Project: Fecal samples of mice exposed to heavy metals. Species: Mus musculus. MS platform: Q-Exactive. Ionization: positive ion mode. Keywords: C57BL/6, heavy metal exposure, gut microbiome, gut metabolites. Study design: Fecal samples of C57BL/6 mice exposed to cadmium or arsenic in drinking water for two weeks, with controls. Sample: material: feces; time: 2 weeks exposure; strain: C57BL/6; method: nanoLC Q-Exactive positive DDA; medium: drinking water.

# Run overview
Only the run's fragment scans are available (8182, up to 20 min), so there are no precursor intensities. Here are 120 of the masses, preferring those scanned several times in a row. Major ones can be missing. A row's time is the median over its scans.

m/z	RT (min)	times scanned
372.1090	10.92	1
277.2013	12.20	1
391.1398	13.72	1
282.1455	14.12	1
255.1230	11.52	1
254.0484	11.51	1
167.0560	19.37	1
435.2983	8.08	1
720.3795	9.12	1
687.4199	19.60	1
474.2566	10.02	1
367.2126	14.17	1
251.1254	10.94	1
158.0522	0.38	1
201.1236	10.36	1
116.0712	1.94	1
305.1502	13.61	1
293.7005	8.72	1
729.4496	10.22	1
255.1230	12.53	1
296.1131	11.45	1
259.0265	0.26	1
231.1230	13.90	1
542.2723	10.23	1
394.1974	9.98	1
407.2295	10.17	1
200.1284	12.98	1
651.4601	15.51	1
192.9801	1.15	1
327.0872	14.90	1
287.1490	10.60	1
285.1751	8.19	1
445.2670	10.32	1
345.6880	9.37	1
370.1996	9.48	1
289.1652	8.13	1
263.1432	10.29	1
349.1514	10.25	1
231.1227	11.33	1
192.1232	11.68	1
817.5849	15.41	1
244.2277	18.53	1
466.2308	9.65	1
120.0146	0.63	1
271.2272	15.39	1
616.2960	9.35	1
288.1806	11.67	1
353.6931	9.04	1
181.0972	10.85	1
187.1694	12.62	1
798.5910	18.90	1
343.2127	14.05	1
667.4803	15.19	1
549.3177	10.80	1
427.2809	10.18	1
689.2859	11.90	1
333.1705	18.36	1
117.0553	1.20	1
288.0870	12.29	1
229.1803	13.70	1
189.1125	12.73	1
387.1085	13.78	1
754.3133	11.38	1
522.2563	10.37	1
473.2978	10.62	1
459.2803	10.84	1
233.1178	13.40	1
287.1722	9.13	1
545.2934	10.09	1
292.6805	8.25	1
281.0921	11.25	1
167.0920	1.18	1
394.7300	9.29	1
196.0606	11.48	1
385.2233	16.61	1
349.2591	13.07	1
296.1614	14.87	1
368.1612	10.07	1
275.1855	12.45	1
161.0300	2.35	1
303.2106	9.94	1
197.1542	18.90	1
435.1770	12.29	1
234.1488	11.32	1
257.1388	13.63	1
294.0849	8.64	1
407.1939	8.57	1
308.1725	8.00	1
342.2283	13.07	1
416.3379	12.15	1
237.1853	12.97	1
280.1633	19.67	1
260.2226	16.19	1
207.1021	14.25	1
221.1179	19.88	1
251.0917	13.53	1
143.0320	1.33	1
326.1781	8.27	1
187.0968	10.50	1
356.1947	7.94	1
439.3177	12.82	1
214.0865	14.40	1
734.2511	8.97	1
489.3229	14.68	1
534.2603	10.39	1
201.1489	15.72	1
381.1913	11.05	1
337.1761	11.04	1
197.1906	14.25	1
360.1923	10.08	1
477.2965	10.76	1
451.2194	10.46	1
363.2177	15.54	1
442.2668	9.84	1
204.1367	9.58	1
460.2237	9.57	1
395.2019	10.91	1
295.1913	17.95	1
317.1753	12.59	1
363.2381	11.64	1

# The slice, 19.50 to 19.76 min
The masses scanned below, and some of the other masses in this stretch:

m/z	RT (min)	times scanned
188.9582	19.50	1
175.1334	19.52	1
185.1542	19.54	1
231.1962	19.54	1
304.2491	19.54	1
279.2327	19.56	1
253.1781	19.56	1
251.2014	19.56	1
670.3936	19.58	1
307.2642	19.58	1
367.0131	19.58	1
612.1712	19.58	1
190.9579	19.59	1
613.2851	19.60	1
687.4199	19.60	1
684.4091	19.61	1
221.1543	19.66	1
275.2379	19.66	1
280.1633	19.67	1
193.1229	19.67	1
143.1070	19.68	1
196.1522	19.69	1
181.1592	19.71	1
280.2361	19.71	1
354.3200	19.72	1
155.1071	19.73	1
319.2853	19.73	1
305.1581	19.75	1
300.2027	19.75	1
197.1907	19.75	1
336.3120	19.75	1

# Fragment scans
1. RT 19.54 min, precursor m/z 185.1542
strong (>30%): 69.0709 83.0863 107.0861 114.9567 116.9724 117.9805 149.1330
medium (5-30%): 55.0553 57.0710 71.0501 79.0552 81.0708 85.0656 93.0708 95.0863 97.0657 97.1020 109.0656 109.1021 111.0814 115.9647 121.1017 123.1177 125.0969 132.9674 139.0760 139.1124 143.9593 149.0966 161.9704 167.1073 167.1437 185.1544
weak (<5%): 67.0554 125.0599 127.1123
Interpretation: Precursor loses H2O to 167.1437, 2 H2O to 149.1330, C2H6O to 139.1124. Likely formula C11H20O2 ([M+H]+, ion C11H21O2+). Confidence 0.95.

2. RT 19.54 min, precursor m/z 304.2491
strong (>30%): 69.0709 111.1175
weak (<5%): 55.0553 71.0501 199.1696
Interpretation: Ion formula C16H34NO4+; adduct and structure open. Confidence 1.00. Class: Carboxylic acids and derivatives.

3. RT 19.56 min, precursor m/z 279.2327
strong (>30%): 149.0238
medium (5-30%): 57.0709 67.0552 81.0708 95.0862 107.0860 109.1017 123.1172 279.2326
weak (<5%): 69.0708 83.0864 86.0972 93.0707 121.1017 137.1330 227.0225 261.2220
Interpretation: Ion formula C18H31O2+; adduct and structure open. Much of the strong signal is not assigned to this ion.

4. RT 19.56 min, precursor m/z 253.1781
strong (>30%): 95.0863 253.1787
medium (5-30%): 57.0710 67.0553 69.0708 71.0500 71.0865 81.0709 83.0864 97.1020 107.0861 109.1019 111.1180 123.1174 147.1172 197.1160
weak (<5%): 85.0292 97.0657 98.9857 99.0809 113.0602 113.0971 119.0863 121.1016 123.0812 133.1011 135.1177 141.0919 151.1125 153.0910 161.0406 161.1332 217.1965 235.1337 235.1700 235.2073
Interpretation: Likely formula C13H26O3 ([M+Na]+, ion C13H26NaO3+). Another ion of the same compound would help confirm this. Confidence 0.92.

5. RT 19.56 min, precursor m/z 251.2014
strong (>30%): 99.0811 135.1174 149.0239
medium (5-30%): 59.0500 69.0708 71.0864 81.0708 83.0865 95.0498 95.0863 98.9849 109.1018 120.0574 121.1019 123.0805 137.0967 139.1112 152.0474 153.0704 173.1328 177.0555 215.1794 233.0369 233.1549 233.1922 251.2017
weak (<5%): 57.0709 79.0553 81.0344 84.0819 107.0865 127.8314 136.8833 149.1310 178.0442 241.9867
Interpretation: Ion formula probably C16H27O2+. Confidence 0.59.

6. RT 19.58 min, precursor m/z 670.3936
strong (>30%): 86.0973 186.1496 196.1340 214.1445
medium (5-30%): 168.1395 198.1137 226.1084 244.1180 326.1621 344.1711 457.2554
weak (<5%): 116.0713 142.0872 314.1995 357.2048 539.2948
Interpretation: Likely formula C33H55N3O11 ([M+H]+, ion C33H56N3O11+). Confidence 0.93.
Possible structures for C33H55N3O11 [M+H]+ (probability):
  0.18 CC(C)C1OC(=O)C(C(C)C)N(C)C(=O)C(C(C)C)OC(=O)C(C(C)C(=O)O)N(C)C(=O)C(C(C)C)OC(=O)C(C(C)C)N(C)C1=O (in silico)
  0.82 not listed

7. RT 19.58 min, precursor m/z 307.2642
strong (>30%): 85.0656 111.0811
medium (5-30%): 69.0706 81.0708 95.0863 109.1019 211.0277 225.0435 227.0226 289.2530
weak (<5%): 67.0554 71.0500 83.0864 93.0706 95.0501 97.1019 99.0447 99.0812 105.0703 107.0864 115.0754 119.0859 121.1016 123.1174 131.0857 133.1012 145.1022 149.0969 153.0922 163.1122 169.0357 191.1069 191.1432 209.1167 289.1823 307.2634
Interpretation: Ion formula C20H35O2+; adduct and structure open. Confidence 1.00.

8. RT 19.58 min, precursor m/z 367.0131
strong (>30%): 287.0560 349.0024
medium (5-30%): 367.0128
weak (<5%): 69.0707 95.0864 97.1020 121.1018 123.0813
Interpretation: Likely formula C15H10O9S ([M+H]+, ion C15H11O9S+). Confidence 0.95.

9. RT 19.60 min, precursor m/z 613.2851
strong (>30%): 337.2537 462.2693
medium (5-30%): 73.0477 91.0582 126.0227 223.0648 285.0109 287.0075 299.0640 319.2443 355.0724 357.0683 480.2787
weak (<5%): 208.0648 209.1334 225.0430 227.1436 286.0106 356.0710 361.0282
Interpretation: [M+NH4]+ of C26H45NO10S2; a weak lead is 3-Sulfocholyltaurine, CC(CCC(=O)NCCS(=O)(=O)O)C1CCC2C3C(O)CC4CC(OS(=O)(=O)O)CCC4(C)C3CC(O)C12C or something close to it. Confidence 0.52. Class: Steroids and steroid derivatives.
Possible structures for C26H45NO10S2 [M+NH4]+ (probability):
  0.26 3-Sulfocholyltaurine, CC(CCC(=O)NCCS(=O)(=O)O)C1CCC2C3C(O)CC4CC(OS(=O)(=O)O)CCC4(C)C3CC(O)C12C
  0.14 CC(CCC(=O)NCCS(=O)(=O)O)C1CCC2C3C(OS(=O)(=O)O)CC4CC(O)CCC4(C)C3CC(O)C12C
  0.03 CC(CCC(=O)NCCS(=O)(=O)O)C1CCC2C3C(O)CC4CC(O)CCC4(C)C3CC(OS(=O)(=O)O)C12C (in silico)
  0.57 not listed

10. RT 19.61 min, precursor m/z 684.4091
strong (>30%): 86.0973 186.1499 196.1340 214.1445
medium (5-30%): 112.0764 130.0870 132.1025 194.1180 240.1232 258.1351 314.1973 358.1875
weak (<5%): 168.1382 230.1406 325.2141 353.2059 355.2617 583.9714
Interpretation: Ion formula C34H58N3O11+; adduct and structure open. Confidence 0.94. Class: Peptidomimetics.

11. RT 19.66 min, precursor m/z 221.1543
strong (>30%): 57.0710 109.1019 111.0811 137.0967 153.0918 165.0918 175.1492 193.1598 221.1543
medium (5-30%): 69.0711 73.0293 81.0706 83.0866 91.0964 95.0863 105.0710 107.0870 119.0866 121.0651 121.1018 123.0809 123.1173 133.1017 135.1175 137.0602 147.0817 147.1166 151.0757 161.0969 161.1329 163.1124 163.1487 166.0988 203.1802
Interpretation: Precursor loses CO to 193.1598, CH2O2 to 175.1492, C4H8 to 165.0918, C5H8 to 153.0918. Likely formula C14H20O2 ([M+H]+, ion C14H21O2+). Confidence 0.78.
Possible structures for C14H20O2 [M+H]+ (probability):
  0.29 2,6-Di-tert-butyl-1,4-benzoquinone, CC(C)(C)C1=CC(=O)C=C(C(C)(C)C)C1=O
  0.07 3,5-Di-tert-butyl-o-benzoquinone, CC(C)(C)C1=CC(=O)C(=O)C(C(C)(C)C)=C1
  0.05 CC(C)(C)C1=CC(=O)C(C(C)(C)C)=CC1=O
  0.59 not listed

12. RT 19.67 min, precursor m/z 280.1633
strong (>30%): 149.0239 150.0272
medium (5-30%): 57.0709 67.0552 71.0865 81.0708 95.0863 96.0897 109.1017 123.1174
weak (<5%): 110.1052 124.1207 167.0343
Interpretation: Likely formula C16H22O4 ([M+H]+, ion C16H23O4+). What was isolated is the M+1 isotope of that ion. Confidence 0.93.

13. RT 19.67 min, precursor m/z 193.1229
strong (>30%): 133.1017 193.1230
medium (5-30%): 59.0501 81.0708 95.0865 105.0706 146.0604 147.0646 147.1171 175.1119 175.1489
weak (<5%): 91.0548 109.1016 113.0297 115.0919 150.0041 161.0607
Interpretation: Precursor loses H2O to 175.1119, CH2O2 to 147.1171, C2H4O2 to 133.1017. Likely formula C12H16O2 ([M+H]+, ion C12H17O2+). Confidence 0.84.

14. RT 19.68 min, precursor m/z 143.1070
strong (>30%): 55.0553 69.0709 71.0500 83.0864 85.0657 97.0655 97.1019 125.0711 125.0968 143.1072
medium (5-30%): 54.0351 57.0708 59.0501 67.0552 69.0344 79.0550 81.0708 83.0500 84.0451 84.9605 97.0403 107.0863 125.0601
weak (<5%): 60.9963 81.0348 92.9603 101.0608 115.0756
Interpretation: Precursor loses H2O to 125.0968, CH2O2 to 97.1019, C2H6O to 97.0655, C2H4O2 to 83.0864. Likely formula C8H14O2 ([M+H]+, ion C8H15O2+). Confidence 0.83.

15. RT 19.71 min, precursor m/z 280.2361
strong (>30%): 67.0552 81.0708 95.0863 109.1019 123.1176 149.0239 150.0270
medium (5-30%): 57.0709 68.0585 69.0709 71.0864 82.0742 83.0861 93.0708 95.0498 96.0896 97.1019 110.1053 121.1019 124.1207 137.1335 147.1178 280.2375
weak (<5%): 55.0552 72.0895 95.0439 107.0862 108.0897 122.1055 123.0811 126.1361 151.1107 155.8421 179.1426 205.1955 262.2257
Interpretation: Ion formula C18H31O2+; adduct and structure open. Confidence 0.97. Class: Fatty Acyls. What was isolated is the M+1 isotope of that ion.

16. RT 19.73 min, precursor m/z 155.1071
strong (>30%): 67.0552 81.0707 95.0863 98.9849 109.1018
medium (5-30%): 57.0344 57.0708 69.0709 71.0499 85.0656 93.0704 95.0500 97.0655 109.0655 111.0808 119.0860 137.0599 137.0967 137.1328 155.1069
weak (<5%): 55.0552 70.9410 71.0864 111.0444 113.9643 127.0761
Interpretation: Precursor loses H2O to 137.0967, CH2O2 to 109.1018, C2H6O to 109.0655, C2H4O2 to 95.0863. Likely formula C9H14O2 ([M+H]+, ion C9H15O2+). Confidence 0.85.

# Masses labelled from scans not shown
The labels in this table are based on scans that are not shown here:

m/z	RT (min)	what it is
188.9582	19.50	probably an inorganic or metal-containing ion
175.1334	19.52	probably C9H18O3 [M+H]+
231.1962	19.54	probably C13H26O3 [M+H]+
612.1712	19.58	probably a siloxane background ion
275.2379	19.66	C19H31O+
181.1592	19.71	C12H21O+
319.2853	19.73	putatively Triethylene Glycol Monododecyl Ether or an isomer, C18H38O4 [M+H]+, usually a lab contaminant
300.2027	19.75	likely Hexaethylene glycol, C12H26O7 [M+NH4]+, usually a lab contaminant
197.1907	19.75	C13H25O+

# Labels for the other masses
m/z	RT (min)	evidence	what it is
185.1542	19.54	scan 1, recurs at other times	probably C11H20O2 [M+H]+ (perhaps background, or a peak's tail)
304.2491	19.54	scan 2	C16H34NO4+
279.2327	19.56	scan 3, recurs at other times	probably C18H31O2+ (the spectrum may be mixed) (perhaps background, or a peak's tail)
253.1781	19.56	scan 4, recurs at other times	probably C13H26O3 [M+Na]+ (perhaps background, or a peak's tail)
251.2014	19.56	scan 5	tentatively C16H27O2+
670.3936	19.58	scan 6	probably C33H55N3O11 [M+H]+
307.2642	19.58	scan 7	C20H35O2+
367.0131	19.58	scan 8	probably C15H10O9S [M+H]+
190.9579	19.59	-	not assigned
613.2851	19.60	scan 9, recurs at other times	tentatively 3-Sulfocholyltaurine or an isomer, C26H45NO10S2 [M+NH4]+ (perhaps background, or a peak's tail)
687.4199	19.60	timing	probably [M+NH4]+ of the molecule that gives 670.3936 (C33H55N3O11)
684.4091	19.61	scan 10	C34H58N3O11+
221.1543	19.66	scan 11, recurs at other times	probably C14H20O2 [M+H]+ (perhaps background, or a peak's tail)
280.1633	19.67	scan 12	perhaps an isotope peak of C16H23O4+
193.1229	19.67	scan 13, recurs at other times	probably C12H16O2 [M+H]+ (perhaps background, or a peak's tail)
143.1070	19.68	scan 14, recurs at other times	probably C8H14O2 [M+H]+ (perhaps background, or a peak's tail)
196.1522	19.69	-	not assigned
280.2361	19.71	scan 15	perhaps an isotope peak of C18H31O2+
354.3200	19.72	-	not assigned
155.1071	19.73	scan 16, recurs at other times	probably C9H14O2 [M+H]+ (perhaps background, or a peak's tail)
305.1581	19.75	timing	probably [M+Na]+ of the molecule that gives 300.2027 (likely Hexaethylene glycol), usually a lab contaminant
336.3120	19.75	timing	probably [M+NH4]+ of the molecule that gives 319.2853 (putatively Triethylene Glycol Monododecyl Ether or an isomer), usually a lab contaminant

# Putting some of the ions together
- At 19.58 min, 2 masses probably come from one molecule, C33H55N3O11: 670.3936 [M+H]+ and 687.4199 [M+NH4]+.
- At 19.73 min, 2 masses probably come from one molecule, putatively Triethylene Glycol Monododecyl Ether or an isomer (C18H38O4), usually a lab contaminant: 319.2853 [M+H]+ and 336.3120 [M+NH4]+.
- At 19.75 min, 2 masses probably come from one molecule, likely Hexaethylene glycol (C12H26O7), usually a lab contaminant: 300.2027 [M+NH4]+ and 305.1581 [M+Na]+.